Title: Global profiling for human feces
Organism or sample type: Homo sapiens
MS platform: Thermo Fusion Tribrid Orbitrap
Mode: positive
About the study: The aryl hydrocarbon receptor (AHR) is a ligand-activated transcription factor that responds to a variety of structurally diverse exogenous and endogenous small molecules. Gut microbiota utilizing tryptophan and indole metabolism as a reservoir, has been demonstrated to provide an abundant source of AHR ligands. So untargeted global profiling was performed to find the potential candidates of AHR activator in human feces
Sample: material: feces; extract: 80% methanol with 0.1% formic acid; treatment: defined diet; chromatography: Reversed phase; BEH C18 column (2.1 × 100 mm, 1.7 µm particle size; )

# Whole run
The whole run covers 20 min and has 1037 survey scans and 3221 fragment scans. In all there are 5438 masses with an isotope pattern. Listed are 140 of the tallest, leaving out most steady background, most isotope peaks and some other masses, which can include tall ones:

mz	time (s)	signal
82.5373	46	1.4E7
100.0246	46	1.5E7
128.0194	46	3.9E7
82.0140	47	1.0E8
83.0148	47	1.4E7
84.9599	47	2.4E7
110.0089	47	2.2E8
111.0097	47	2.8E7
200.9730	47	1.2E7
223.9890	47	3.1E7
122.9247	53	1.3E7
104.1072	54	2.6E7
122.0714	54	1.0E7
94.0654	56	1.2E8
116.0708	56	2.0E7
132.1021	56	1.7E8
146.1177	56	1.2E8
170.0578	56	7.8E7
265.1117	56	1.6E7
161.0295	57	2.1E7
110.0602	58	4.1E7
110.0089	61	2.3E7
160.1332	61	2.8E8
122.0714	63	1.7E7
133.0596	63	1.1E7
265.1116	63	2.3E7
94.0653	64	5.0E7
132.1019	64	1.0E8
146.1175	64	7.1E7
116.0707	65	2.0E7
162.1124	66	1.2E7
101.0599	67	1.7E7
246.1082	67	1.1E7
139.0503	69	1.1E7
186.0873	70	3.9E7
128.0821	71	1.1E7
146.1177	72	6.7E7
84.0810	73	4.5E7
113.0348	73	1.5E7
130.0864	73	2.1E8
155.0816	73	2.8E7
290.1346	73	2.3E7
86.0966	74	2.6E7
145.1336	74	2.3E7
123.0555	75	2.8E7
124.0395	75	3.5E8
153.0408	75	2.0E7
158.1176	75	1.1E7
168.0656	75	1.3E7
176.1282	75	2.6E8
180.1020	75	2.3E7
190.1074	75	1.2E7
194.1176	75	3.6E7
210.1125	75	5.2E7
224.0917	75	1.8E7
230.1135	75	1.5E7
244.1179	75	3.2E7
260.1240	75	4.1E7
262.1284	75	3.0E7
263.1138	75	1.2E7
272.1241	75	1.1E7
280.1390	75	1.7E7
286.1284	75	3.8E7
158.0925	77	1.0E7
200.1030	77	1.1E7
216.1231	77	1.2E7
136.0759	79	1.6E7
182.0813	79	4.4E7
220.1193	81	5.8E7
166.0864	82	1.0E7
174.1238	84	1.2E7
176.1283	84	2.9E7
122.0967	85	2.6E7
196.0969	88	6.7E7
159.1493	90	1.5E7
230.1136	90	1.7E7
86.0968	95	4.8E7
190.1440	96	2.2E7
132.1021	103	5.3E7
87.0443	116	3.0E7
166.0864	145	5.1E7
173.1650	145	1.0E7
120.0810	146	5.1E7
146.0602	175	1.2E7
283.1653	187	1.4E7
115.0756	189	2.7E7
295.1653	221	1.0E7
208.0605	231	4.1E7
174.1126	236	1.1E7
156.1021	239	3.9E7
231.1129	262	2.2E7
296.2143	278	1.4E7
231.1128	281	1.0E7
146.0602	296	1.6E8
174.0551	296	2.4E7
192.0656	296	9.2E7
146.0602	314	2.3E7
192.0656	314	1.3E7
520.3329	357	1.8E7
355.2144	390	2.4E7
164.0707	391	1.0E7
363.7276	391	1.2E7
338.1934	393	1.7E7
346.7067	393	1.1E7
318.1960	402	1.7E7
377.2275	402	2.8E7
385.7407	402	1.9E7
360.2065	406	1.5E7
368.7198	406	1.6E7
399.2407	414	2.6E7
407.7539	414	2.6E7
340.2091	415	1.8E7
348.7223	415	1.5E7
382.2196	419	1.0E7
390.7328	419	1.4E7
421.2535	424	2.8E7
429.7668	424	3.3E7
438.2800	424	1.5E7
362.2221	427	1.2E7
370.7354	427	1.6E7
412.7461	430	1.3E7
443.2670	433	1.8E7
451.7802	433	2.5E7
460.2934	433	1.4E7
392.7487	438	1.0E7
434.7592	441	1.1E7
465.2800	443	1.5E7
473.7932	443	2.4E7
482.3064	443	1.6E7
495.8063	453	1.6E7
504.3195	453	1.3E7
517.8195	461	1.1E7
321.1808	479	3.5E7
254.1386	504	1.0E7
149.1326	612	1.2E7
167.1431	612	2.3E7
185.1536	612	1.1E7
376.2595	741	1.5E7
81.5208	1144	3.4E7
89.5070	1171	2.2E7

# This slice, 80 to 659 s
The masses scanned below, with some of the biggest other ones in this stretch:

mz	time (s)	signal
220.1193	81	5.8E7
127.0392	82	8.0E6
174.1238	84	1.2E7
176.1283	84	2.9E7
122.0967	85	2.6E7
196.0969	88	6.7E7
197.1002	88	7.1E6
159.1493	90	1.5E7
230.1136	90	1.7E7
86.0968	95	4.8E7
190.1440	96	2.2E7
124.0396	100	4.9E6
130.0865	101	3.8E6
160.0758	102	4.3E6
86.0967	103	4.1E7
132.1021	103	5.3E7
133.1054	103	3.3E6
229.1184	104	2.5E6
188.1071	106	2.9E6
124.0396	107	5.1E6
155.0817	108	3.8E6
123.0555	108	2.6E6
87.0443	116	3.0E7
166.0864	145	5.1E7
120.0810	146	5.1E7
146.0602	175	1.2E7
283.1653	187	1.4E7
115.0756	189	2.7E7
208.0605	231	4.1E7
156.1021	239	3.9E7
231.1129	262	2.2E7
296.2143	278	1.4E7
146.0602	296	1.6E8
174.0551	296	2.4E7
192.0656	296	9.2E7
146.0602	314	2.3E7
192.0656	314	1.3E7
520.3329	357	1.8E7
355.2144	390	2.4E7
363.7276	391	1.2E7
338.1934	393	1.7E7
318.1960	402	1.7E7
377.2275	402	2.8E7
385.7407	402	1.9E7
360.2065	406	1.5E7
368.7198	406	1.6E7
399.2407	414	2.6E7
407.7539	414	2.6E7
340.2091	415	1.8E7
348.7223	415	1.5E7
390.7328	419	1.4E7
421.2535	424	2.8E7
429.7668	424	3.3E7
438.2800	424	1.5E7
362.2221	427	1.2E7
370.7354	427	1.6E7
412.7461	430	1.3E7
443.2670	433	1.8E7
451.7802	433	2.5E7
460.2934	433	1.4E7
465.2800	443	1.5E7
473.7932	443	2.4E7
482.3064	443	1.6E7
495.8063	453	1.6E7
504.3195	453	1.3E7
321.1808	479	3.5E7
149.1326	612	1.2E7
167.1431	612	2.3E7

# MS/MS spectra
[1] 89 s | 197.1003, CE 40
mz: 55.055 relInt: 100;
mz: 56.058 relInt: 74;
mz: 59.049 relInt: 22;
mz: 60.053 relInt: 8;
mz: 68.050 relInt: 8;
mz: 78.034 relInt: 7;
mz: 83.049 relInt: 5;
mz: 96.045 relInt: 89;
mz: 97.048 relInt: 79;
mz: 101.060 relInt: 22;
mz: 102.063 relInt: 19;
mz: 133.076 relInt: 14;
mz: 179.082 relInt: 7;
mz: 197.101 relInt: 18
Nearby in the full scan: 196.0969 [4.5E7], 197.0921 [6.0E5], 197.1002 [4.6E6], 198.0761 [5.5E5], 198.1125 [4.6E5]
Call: Ion formula C10H14NO3+; adduct and structure open. The selected precursor is its M+1 isotope peak. Estimated probability 0.97.

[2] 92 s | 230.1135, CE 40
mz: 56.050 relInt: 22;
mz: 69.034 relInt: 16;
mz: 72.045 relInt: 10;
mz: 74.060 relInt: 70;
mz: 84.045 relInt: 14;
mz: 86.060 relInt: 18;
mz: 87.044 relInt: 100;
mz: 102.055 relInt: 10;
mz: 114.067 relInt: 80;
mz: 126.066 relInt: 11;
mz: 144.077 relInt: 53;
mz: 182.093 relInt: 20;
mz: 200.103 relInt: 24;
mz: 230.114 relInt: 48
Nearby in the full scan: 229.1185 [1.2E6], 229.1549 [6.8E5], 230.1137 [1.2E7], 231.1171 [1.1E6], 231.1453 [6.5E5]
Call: Best ion formula, uncertain: C9H16N3O4+. This spectrum alone may not be enough to confirm it. Estimated probability 0.75.
Annotated peaks:
  56.050: C3H6N+
  69.034: C4H5O+
  72.045: C3H6NO+
  74.060: C3H8NO+
  84.045: C4H6NO+
  86.060: C4H8NO+
  87.044: C4H7O2+
  102.055: C4H8NO2+
  114.067: C4H8N3O+
  126.066: C5H8N3O+
  144.077: C5H10N3O2+ loss of C4H6O2
  182.093: C8H12N3O2+ loss of CH4O2
  200.103: C8H14N3O3+ loss of CH2O
  230.114: precursor

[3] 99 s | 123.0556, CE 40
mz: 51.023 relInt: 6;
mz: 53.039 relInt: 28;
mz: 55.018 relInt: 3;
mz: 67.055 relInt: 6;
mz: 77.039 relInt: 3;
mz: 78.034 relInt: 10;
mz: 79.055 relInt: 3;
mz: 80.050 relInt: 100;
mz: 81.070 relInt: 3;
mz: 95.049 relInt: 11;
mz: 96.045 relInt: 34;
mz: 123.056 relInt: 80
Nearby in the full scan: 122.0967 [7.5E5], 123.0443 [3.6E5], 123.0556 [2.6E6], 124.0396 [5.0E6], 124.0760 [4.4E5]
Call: [M+H]+, C6H6N2O, NC(=O)c1cccnc1, Nicotinamide [level 2].
Annotated peaks:
  53.039: C4H5+ loss of C2H2N2O
  78.034: C5H4N+ loss of CH3NO
  80.050: C5H6N+ loss of HNCO
  96.045: C5H6NO+ loss of HCN
  123.056: precursor

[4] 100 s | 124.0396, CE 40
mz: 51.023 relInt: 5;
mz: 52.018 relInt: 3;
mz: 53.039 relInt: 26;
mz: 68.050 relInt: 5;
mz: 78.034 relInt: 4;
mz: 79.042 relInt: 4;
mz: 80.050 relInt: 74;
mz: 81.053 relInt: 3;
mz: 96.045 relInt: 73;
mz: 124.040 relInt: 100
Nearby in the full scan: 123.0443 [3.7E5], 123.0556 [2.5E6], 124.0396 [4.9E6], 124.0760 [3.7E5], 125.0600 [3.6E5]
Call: nicotinic acid, C6H5NO2, [M+H]+, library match (level 2). SMILES c1ccncc1C(=O)O Could also be Isonicotinic acid (O=C(O)c1ccncc1).
Annotated peaks:
  52.018: C3H2N+ loss of C3H4O2
  53.039: C4H5+ loss of C2HNO2
  68.050: C4H6N+ loss of C2O2
  78.034: C5H4N+ loss of CH2O2
  80.050: C5H6N+ loss of CO2
  96.045: C5H6NO+ loss of CO
  124.040: precursor

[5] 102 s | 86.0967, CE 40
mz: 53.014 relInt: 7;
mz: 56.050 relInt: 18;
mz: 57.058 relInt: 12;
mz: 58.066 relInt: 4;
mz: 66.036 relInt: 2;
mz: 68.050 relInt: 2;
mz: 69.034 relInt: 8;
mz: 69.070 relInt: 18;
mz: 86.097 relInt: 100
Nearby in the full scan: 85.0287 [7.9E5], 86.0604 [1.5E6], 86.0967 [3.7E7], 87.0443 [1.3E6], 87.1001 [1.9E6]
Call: Ion formula C5H12N+; adduct and structure open. Possibly formed in the source. Estimated probability 1.00.
Annotated peaks:
  56.050: C3H6N+ loss of C2H6
  58.066: C3H8N+ loss of C2H4
  69.070: C5H9+ loss of NH3
  86.097: precursor

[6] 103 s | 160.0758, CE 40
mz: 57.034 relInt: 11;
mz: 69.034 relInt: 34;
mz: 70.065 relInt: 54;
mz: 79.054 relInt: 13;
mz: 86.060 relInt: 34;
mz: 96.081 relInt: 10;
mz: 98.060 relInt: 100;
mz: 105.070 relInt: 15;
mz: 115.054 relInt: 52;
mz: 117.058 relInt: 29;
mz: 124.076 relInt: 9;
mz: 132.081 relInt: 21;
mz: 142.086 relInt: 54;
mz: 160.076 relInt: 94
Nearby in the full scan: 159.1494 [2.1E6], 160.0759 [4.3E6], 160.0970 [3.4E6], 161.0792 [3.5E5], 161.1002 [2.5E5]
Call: Ion formula C10H10NO+; adduct and structure open.

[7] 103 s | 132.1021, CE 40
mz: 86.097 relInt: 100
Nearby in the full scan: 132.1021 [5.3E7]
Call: Tentatively Isoleucine, CCC(C)C(N)C(=O)O or a related isomer (C6H13NO2, [M+H]+). Estimated probability 0.53. Likely class: Carboxylic acids and derivatives.
Chance of each structure for C6H13NO2 [M+H]+:
  Isoleucine, CCC(C)C(N)C(=O)O 0.26
  Leucine, CC(C)CC(N)C(=O)O 0.09
  Norleucine, CCCCC(N)C(=O)O 0.03
  not listed 0.62
Annotated peaks:
  86.097: C5H12N+ loss of CH2O2

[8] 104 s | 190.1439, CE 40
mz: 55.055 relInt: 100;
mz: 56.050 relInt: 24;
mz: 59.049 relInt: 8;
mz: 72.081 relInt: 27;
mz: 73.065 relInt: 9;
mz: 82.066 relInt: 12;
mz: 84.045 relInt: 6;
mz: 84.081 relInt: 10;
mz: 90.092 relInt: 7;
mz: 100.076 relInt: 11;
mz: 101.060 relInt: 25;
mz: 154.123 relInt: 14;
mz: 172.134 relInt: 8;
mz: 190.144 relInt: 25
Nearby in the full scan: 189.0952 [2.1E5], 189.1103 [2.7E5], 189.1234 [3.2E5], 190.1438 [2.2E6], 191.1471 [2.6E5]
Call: Likely formula C9H19NO3 ([M+H]+, ion C9H20NO3+). Estimated probability 0.88.
Annotated peaks:
  55.055: C4H7+
  56.050: C3H6N+
  59.049: C3H7O+
  72.081: C4H10N+
  73.065: C4H9O+
  82.066: C5H8N+
  84.045: C4H6NO+
  84.081: C5H10N+
  90.092: C4H12NO+
  100.076: C5H10NO+ loss of C4H10O2
  101.060: C5H9O2+ loss of C4H11NO
  154.123: C9H16NO+ loss of 2 H2O
  172.134: C9H18NO2+ loss of H2O
  190.144: precursor

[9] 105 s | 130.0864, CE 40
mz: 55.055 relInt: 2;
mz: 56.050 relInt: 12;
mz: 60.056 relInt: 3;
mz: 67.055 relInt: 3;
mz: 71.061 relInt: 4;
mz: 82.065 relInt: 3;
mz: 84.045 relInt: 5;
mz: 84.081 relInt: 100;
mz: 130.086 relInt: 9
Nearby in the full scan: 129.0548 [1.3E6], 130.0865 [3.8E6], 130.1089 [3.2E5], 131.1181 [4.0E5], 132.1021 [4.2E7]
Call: Likely formula C6H11NO2 ([M+H]+, ion C6H12NO2+). Estimated probability 0.99.
Chance of each structure for C6H11NO2 [M+H]+:
  Pipecolic acid, O=C(O)C1CCCCN1 0.38
  cycloleucine, NC1(C(=O)O)CCCC1 0.04
  N-Methyl-L-proline, CN1CCCC1C(=O)O 0.04
  not listed 0.54
Annotated peaks:
  56.050: C3H6N+ loss of C3H6O2
  84.045: C4H6NO+ loss of C2H6O
  84.081: C5H10N+ loss of CH2O2
  130.086: precursor

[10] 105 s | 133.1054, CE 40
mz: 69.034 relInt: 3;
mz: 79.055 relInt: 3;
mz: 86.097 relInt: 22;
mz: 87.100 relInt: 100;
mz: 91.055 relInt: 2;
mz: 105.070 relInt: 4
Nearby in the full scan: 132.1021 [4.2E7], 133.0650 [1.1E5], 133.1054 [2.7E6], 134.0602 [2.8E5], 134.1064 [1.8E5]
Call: Ion formula C6H14NO2+; adduct and structure open. The selected precursor is its M+1 isotope peak.

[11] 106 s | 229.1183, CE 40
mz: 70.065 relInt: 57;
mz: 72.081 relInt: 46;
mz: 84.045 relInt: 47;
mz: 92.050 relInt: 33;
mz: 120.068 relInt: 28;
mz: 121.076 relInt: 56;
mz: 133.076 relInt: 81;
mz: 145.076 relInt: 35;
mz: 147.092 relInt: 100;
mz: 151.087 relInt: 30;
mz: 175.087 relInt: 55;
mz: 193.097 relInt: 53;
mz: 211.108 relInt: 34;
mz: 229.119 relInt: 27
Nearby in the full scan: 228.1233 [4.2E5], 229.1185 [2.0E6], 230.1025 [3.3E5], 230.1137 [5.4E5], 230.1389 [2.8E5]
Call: Likely formula C10H16N2O4 ([M+H]+, ion C10H17N2O4+). Estimated probability 0.96. Likely class: Diazines.
Annotated peaks:
  70.065: C4H8N+
  72.081: C4H10N+
  84.045: C4H6NO+
  92.050: C6H6N+
  120.068: C7H8N2+•
  121.076: C7H9N2+
  133.076: C8H9N2+
  145.076: C9H9N2+
  147.092: C9H11N2+
  151.087: C8H11N2O+ loss of C2H6O3
  175.087: C10H11N2O+ loss of 3 H2O
  193.097: C10H13N2O2+ loss of 2 H2O
  211.108: C10H15N2O3+ loss of H2O
  229.119: precursor

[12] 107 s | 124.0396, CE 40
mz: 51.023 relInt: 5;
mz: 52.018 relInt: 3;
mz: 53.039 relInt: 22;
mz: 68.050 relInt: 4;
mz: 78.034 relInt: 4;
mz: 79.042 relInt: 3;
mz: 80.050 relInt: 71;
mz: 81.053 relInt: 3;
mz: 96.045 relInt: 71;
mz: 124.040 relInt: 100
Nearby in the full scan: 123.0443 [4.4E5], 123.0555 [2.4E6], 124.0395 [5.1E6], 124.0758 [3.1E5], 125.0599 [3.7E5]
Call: Neutral formula C6H5NO2 ([M+H]+); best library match nicotinic acid, SMILES OC(=O)c1cccnc1. Ambiguous: Isonicotinic acid (O=C(O)c1ccncc1) fits too. (Pyridines and derivatives).
Annotated peaks:
  52.018: C3H2N+ loss of C3H4O2
  53.039: C4H5+ loss of C2HNO2
  68.050: C4H6N+ loss of C2O2
  78.034: C5H4N+ loss of CH2O2
  80.050: C5H6N+ loss of CO2
  96.045: C5H6NO+ loss of CO
  124.040: precursor

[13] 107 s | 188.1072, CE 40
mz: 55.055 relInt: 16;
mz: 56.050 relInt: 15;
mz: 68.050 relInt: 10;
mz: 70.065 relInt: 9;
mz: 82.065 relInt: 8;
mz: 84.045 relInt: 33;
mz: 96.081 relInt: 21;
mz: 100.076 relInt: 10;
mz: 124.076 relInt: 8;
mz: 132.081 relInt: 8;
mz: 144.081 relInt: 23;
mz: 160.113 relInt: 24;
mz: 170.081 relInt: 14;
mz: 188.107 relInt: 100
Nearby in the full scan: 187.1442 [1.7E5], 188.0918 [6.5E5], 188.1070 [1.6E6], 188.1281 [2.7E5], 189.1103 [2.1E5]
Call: Ion formula C12H14NO+; adduct and structure open. Estimated probability 0.98.
Annotated peaks:
  55.055: C4H7+
  56.050: C3H6N+
  68.050: C4H6N+
  70.065: C4H8N+
  82.065: C5H8N+
  84.045: C4H6NO+
  96.081: C6H10N+ loss of C6H4O
  100.076: C5H10NO+ loss of C7H4
  124.076: C7H10NO+ loss of C5H4
  132.081: C9H10N+ loss of C3H4O
  144.081: C10H10N+ loss of C2H4O
  160.113: C11H14N+ loss of CO
  188.107: precursor

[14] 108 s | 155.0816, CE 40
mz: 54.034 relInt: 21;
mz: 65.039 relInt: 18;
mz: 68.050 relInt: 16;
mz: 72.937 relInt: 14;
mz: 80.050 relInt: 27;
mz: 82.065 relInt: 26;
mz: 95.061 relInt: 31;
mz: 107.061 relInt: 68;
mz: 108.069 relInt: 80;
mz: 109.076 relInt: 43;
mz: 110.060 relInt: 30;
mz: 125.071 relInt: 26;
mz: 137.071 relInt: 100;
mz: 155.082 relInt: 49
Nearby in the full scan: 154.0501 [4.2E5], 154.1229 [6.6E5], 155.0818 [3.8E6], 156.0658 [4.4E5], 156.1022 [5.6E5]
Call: Likely formula C7H10N2O2 ([M+H]+, ion C7H11N2O2+). Estimated probability 0.98.
Chance of each structure for C7H10N2O2 [M+H]+:
  OCCc1cnc(CO)cn1 (in silico) 0.11
  not listed 0.89
Annotated peaks:
  54.034: C3H4N+
  65.039: C5H5+ loss of C2H6N2O2
  68.050: C4H6N+ loss of C3H5NO2
  80.050: C5H6N+ loss of C2H5NO2
  82.065: C5H8N+ loss of C2H3NO2
  95.061: C5H7N2+ loss of C2H4O2
  107.061: C6H7N2+ loss of CH4O2
  108.069: C6H8N2+•
  109.076: C6H9N2+ loss of CH2O2
  110.060: C6H8NO+ loss of CH3NO
  125.071: C6H9N2O+ loss of CH2O
  137.071: C7H9N2O+ loss of H2O
  155.082: precursor

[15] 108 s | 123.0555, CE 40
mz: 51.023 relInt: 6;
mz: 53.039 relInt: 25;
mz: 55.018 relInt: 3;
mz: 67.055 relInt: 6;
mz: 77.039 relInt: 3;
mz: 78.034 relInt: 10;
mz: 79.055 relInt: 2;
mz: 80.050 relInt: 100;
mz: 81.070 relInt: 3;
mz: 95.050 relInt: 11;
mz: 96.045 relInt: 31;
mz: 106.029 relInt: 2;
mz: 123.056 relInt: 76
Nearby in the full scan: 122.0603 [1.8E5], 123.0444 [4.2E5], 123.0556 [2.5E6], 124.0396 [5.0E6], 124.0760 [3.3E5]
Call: Level 2: Nicotinamide | C6H6N2O | [M+H]+ | NC(=O)c1cccnc1. (Pyridines and derivatives).
Annotated peaks:
  53.039: C4H5+ loss of C2H2N2O
  78.034: C5H4N+ loss of CH3NO
  80.050: C5H6N+ loss of HNCO
  96.045: C5H6NO+ loss of HCN
  106.029: C6H4NO+ loss of NH3
  123.056: precursor

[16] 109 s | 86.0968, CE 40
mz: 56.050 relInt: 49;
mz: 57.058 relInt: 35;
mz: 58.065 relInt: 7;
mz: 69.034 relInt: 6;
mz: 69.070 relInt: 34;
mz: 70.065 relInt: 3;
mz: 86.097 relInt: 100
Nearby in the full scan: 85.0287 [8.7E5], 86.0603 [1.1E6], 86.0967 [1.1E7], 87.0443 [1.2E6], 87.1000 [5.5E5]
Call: Elutes with scan 7, which has this ion among its fragments, so it may be a piece broken off in the ion source. Without that clue: Ion formula C5H12N+; adduct and structure open. Possibly formed in the source. Estimated probability 0.95.
Annotated peaks:
  56.050: C3H6N+ loss of C2H6
  58.065: C3H8N+ loss of C2H4
  69.070: C5H9+ loss of NH3
  70.065: C4H8N+ loss of CH4
  86.097: precursor

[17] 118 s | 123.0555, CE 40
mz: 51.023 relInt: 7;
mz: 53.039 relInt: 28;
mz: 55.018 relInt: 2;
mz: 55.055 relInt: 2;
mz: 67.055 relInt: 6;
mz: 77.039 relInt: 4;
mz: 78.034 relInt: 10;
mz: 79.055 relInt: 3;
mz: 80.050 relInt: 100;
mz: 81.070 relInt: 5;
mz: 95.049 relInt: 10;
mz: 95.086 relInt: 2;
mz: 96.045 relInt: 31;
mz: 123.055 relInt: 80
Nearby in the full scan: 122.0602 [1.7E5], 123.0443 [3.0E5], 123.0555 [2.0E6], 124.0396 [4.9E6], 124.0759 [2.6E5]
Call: [M+H]+ of Nicotinamide (C6H6N2O); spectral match. c1cncc(C(N)=O)c1. Compound class: Organoheterocyclic compounds / Pyridines and derivatives.
Annotated peaks:
  53.039: C4H5+ loss of C2H2N2O
  78.034: C5H4N+ loss of CH3NO
  80.050: C5H6N+ loss of HNCO
  96.045: C5H6NO+ loss of HCN
  123.055: precursor

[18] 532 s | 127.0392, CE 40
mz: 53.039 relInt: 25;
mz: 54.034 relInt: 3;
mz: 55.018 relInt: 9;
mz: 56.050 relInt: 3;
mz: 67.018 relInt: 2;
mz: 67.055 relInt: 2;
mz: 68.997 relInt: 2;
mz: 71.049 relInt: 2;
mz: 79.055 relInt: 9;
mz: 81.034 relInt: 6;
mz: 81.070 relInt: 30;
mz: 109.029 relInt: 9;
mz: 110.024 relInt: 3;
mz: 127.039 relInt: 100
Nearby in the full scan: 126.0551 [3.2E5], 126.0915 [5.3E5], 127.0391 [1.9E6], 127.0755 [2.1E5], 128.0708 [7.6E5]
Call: Ion formula C6H7O3+; adduct and structure open. Estimated probability 1.00.
Annotated peaks:
  53.039: C4H5+ loss of C2H2O3
  55.018: C3H3O+ loss of C3H4O2
  67.018: C4H3O+ loss of C2H4O2
  68.997: C3HO2+ loss of C3H6O
  71.049: C4H7O+ loss of C2O2
  81.034: C5H5O+ loss of CH2O2
  109.029: C6H5O2+ loss of H2O
  127.039: precursor

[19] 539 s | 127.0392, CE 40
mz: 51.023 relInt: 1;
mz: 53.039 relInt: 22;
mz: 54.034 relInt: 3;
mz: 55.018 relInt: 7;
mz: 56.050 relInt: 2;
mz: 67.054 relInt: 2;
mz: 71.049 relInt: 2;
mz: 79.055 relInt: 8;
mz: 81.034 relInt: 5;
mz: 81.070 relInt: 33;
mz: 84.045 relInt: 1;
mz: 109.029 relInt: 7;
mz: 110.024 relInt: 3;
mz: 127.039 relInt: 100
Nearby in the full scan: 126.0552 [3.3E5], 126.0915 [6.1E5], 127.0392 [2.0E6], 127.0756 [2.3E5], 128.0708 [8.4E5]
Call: Ion formula C6H7O3+; adduct and structure open. Estimated probability 1.00. Likely class: Pyrans.
Annotated peaks:
  51.023: C4H3+ loss of C2H4O3
  53.039: C4H5+ loss of C2H2O3
  55.018: C3H3O+ loss of C3H4O2
  71.049: C4H7O+ loss of C2O2
  81.034: C5H5O+ loss of CH2O2
  109.029: C6H5O2+ loss of H2O
  127.039: precursor

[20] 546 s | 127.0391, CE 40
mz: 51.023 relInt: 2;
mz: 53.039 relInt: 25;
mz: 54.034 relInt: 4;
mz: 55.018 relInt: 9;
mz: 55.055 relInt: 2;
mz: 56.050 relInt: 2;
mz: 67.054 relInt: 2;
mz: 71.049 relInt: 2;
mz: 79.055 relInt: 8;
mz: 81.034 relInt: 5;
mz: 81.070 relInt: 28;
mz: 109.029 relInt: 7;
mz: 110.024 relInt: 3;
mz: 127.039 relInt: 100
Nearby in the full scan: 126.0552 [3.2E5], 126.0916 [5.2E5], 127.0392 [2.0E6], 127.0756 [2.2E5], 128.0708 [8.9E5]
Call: Ion formula C6H7O3+; adduct and structure open. Estimated probability 1.00.
Annotated peaks:
  51.023: C4H3+ loss of C2H4O3
  53.039: C4H5+ loss of C2H2O3
  55.018: C3H3O+ loss of C3H4O2
  55.055: C4H7+ loss of C2O3
  71.049: C4H7O+ loss of C2O2
  81.034: C5H5O+ loss of CH2O2
  109.029: C6H5O2+ loss of H2O
  127.039: precursor

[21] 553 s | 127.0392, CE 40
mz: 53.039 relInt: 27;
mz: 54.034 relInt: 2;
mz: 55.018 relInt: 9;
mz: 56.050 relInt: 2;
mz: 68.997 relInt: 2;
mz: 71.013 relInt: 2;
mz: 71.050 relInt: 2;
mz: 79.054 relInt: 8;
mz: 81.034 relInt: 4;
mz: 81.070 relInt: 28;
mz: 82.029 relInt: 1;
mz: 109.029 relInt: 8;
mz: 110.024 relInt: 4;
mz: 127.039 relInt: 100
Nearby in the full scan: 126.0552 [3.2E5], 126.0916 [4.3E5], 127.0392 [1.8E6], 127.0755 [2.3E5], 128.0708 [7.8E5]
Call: Ion formula C6H7O3+; adduct and structure open. Estimated probability 1.00. Likely class: Pyrans.
Annotated peaks:
  53.039: C4H5+ loss of C2H2O3
  55.018: C3H3O+ loss of C3H4O2
  68.997: C3HO2+ loss of C3H6O
  71.013: C3H3O2+ loss of C3H4O
  71.050: C4H7O+ loss of C2O2
  81.034: C5H5O+ loss of CH2O2
  109.029: C6H5O2+ loss of H2O
  127.039: precursor

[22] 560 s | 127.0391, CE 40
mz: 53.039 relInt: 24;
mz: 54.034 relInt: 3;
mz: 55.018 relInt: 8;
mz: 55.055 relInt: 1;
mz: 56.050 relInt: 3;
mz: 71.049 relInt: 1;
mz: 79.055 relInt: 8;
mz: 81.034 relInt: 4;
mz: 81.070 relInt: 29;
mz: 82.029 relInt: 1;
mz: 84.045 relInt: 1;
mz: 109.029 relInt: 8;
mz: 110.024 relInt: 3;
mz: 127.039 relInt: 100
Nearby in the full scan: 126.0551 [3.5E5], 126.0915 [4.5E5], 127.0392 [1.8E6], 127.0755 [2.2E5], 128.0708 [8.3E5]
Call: Ion formula C6H7O3+; adduct and structure open. Estimated probability 1.00.
Annotated peaks:
  53.039: C4H5+ loss of C2H2O3
  55.018: C3H3O+ loss of C3H4O2
  55.055: C4H7+ loss of C2O3
  71.049: C4H7O+ loss of C2O2
  81.034: C5H5O+ loss of CH2O2
  109.029: C6H5O2+ loss of H2O
  127.039: precursor

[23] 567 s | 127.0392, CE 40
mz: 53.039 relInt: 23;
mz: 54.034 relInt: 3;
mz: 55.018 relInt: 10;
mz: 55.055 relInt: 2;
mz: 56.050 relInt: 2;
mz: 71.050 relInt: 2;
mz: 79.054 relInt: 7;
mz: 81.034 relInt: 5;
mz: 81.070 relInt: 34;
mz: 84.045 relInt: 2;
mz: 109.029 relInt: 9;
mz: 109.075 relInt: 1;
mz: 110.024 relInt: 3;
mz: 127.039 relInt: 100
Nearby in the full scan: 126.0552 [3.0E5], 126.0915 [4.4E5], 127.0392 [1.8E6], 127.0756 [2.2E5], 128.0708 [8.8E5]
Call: Ion formula C6H7O3+; adduct and structure open. Estimated probability 1.00.
Annotated peaks:
  53.039: C4H5+ loss of C2H2O3
  55.018: C3H3O+ loss of C3H4O2
  55.055: C4H7+ loss of C2O3
  71.050: C4H7O+ loss of C2O2
  81.034: C5H5O+ loss of CH2O2
  109.029: C6H5O2+ loss of H2O
  127.039: precursor

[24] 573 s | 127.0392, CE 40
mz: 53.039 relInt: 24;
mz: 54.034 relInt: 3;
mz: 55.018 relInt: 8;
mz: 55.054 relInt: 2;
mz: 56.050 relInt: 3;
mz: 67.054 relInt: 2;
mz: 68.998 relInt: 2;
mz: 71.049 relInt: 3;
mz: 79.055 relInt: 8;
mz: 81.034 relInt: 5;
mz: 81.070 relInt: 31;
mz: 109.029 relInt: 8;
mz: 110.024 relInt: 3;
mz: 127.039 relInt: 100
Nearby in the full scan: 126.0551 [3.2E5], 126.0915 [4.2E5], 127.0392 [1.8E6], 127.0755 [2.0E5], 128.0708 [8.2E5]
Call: Ion formula C6H7O3+; adduct and structure open. Estimated probability 1.00.
Annotated peaks:
  53.039: C4H5+ loss of C2H2O3
  55.018: C3H3O+ loss of C3H4O2
  55.054: C4H7+ loss of C2O3
  68.998: C3HO2+ loss of C3H6O
  71.049: C4H7O+ loss of C2O2
  81.034: C5H5O+ loss of CH2O2
  109.029: C6H5O2+ loss of H2O
  127.039: precursor

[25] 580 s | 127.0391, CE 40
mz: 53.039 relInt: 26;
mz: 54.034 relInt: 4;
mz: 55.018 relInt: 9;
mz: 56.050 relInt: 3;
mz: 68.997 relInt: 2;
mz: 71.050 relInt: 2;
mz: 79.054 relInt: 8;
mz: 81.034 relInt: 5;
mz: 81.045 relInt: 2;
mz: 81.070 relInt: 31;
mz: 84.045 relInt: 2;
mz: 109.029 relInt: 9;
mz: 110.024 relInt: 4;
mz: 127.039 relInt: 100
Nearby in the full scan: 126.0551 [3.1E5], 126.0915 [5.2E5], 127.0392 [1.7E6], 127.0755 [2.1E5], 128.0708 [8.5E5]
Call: Ion formula C6H7O3+; adduct and structure open.

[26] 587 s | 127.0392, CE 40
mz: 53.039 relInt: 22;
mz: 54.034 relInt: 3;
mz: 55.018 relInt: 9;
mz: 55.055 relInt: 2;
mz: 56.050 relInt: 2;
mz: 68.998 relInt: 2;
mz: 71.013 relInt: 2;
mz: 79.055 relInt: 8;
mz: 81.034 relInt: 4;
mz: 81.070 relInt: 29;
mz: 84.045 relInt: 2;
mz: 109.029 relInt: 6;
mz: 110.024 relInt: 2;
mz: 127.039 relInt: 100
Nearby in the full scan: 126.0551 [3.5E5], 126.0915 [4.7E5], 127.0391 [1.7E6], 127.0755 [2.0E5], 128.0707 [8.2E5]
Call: Ion formula C6H7O3+; adduct and structure open. Estimated probability 1.00. Likely class: Pyrans.
Annotated peaks:
  53.039: C4H5+ loss of C2H2O3
  55.018: C3H3O+ loss of C3H4O2
  55.055: C4H7+ loss of C2O3
  68.998: C3HO2+ loss of C3H6O
  71.013: C3H3O2+ loss of C3H4O
  81.034: C5H5O+ loss of CH2O2
  109.029: C6H5O2+ loss of H2O
  127.039: precursor

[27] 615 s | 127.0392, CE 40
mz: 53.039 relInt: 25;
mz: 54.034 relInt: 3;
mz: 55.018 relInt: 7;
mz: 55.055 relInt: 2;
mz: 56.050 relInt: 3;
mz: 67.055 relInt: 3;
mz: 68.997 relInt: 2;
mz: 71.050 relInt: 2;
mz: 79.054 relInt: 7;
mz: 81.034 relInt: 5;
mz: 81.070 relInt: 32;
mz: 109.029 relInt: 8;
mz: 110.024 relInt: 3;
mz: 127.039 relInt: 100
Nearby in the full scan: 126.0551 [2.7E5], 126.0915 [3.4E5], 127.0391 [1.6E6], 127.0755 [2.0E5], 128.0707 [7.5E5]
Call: Ion formula C6H7O3+; adduct and structure open.

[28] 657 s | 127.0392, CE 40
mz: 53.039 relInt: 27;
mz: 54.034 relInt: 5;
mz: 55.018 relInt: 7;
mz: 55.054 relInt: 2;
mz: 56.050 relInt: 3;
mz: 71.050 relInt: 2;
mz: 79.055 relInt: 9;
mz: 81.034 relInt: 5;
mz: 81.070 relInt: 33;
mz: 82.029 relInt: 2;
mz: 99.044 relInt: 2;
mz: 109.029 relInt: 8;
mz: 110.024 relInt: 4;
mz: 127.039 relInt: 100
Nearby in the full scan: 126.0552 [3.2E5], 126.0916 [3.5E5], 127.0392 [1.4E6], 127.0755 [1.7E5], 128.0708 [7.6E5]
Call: Ion formula C6H7O3+; adduct and structure open.

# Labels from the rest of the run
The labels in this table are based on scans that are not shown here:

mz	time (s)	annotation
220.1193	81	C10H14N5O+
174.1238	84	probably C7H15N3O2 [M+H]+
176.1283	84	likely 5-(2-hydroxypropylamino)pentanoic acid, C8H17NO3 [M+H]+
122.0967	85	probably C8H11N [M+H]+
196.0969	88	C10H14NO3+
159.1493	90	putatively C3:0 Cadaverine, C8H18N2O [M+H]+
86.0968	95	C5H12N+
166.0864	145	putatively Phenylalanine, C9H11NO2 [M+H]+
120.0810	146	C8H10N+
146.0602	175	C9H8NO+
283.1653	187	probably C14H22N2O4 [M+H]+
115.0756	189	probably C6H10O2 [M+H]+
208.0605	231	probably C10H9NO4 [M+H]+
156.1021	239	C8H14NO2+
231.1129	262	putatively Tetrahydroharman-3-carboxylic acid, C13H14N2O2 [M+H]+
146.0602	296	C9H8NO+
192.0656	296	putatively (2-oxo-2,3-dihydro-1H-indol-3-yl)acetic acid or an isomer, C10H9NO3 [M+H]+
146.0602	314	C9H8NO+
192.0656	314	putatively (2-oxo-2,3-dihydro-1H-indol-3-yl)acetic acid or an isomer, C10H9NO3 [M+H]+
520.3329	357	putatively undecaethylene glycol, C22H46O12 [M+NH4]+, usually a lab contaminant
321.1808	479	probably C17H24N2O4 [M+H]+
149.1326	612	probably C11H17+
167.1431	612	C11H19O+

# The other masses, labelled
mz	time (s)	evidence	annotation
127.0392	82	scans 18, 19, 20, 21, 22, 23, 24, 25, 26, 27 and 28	C6H7O3+
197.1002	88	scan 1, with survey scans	probably an isotope peak of 196.0969
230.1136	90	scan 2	tentatively C9H16N3O4+
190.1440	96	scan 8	probably C9H19NO3 [M+H]+
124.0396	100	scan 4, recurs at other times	putatively nicotinic acid or an isomer, C6H5NO2 [M+H]+ (perhaps background, or a peak's tail)
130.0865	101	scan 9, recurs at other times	probably C6H11NO2 [M+H]+ (perhaps background, or a peak's tail)
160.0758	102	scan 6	probably C10H10NO+
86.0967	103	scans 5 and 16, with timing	C5H12N+, probably an in-source fragment of the molecule that gives 132.1021 (tentatively Isoleucine or an isomer)
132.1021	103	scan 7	tentatively Isoleucine or an isomer, C6H13NO2 [M+H]+
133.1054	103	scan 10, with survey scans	probably an isotope peak of 132.1021
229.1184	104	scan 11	probably C10H16N2O4 [M+H]+
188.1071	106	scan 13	C12H14NO+
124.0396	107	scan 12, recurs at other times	putatively nicotinic acid or an isomer, C6H5NO2 [M+H]+ (perhaps background, or a peak's tail)
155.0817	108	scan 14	probably C7H10N2O2 [M+H]+
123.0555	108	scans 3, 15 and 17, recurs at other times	putatively Nicotinamide, C6H6N2O [M+H]+ (perhaps background, or a peak's tail)
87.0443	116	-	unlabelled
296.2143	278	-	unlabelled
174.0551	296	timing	probably [M+H-H2O]+ of the molecule that gives 192.0656 (putatively (2-oxo-2,3-dihydro-1H-indol-3-yl)acetic acid or an isomer)
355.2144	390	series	likely a PEG-type polymer or detergent, in a series with steps of C2H4O
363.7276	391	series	likely a PEG-type polymer or detergent, in a series with steps of C2H4O
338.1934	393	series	likely a PEG-type polymer or detergent, in a series with steps of C2H4O
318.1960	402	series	likely a PEG-type polymer or detergent, in a series with steps of C2H4O
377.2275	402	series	likely a PEG-type polymer or detergent, in a series with steps of C2H4O
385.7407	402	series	likely a PEG-type polymer or detergent, in a series with steps of C2H4O
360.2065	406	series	likely a PEG-type polymer or detergent, in a series with steps of C2H4O
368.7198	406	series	likely a PEG-type polymer or detergent, in a series with steps of C2H4O
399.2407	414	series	likely a PEG-type polymer or detergent, in a series with steps of C2H4O
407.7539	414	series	likely a PEG-type polymer or detergent, in a series with steps of C2H4O
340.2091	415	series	likely a PEG-type polymer or detergent, in a series with steps of C2H4O
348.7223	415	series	likely a PEG-type polymer or detergent, in a series with steps of C2H4O
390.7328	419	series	likely a PEG-type polymer or detergent, in a series with steps of C2H4O
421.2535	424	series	likely a PEG-type polymer or detergent, in a series with steps of C2H4O
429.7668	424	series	likely a PEG-type polymer or detergent, in a series with steps of C2H4O
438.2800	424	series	likely a PEG-type polymer or detergent, in a series with steps of C2H4O
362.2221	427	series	likely a PEG-type polymer or detergent, in a series with steps of C2H4O
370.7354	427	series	likely a PEG-type polymer or detergent, in a series with steps of C2H4O
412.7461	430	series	likely a PEG-type polymer or detergent, in a series with steps of C2H4O
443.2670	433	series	likely a PEG-type polymer or detergent, in a series with steps of C2H4O
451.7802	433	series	likely a PEG-type polymer or detergent, in a series with steps of C2H4O
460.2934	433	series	likely a PEG-type polymer or detergent, in a series with steps of C2H4O
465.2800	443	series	likely a PEG-type polymer or detergent, in a series with steps of C2H4O
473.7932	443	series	likely a PEG-type polymer or detergent, in a series with steps of C2H4O
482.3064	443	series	likely a PEG-type polymer or detergent, in a series with steps of C2H4O
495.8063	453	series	likely a PEG-type polymer or detergent, in a series with steps of C2H4O
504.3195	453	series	likely a PEG-type polymer or detergent, in a series with steps of C2H4O

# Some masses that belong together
- At 103 s, 2 masses probably come from one molecule, tentatively Isoleucine or an isomer (C6H13NO2): 132.1021 [M+H]+ and 86.0967 fragment.
- At 296 s, 2 masses probably come from one molecule, putatively (2-oxo-2,3-dihydro-1H-indol-3-yl)acetic acid or an isomer (C10H9NO3): 192.0656 [M+H]+ and 174.0551 [M+H-H2O]+.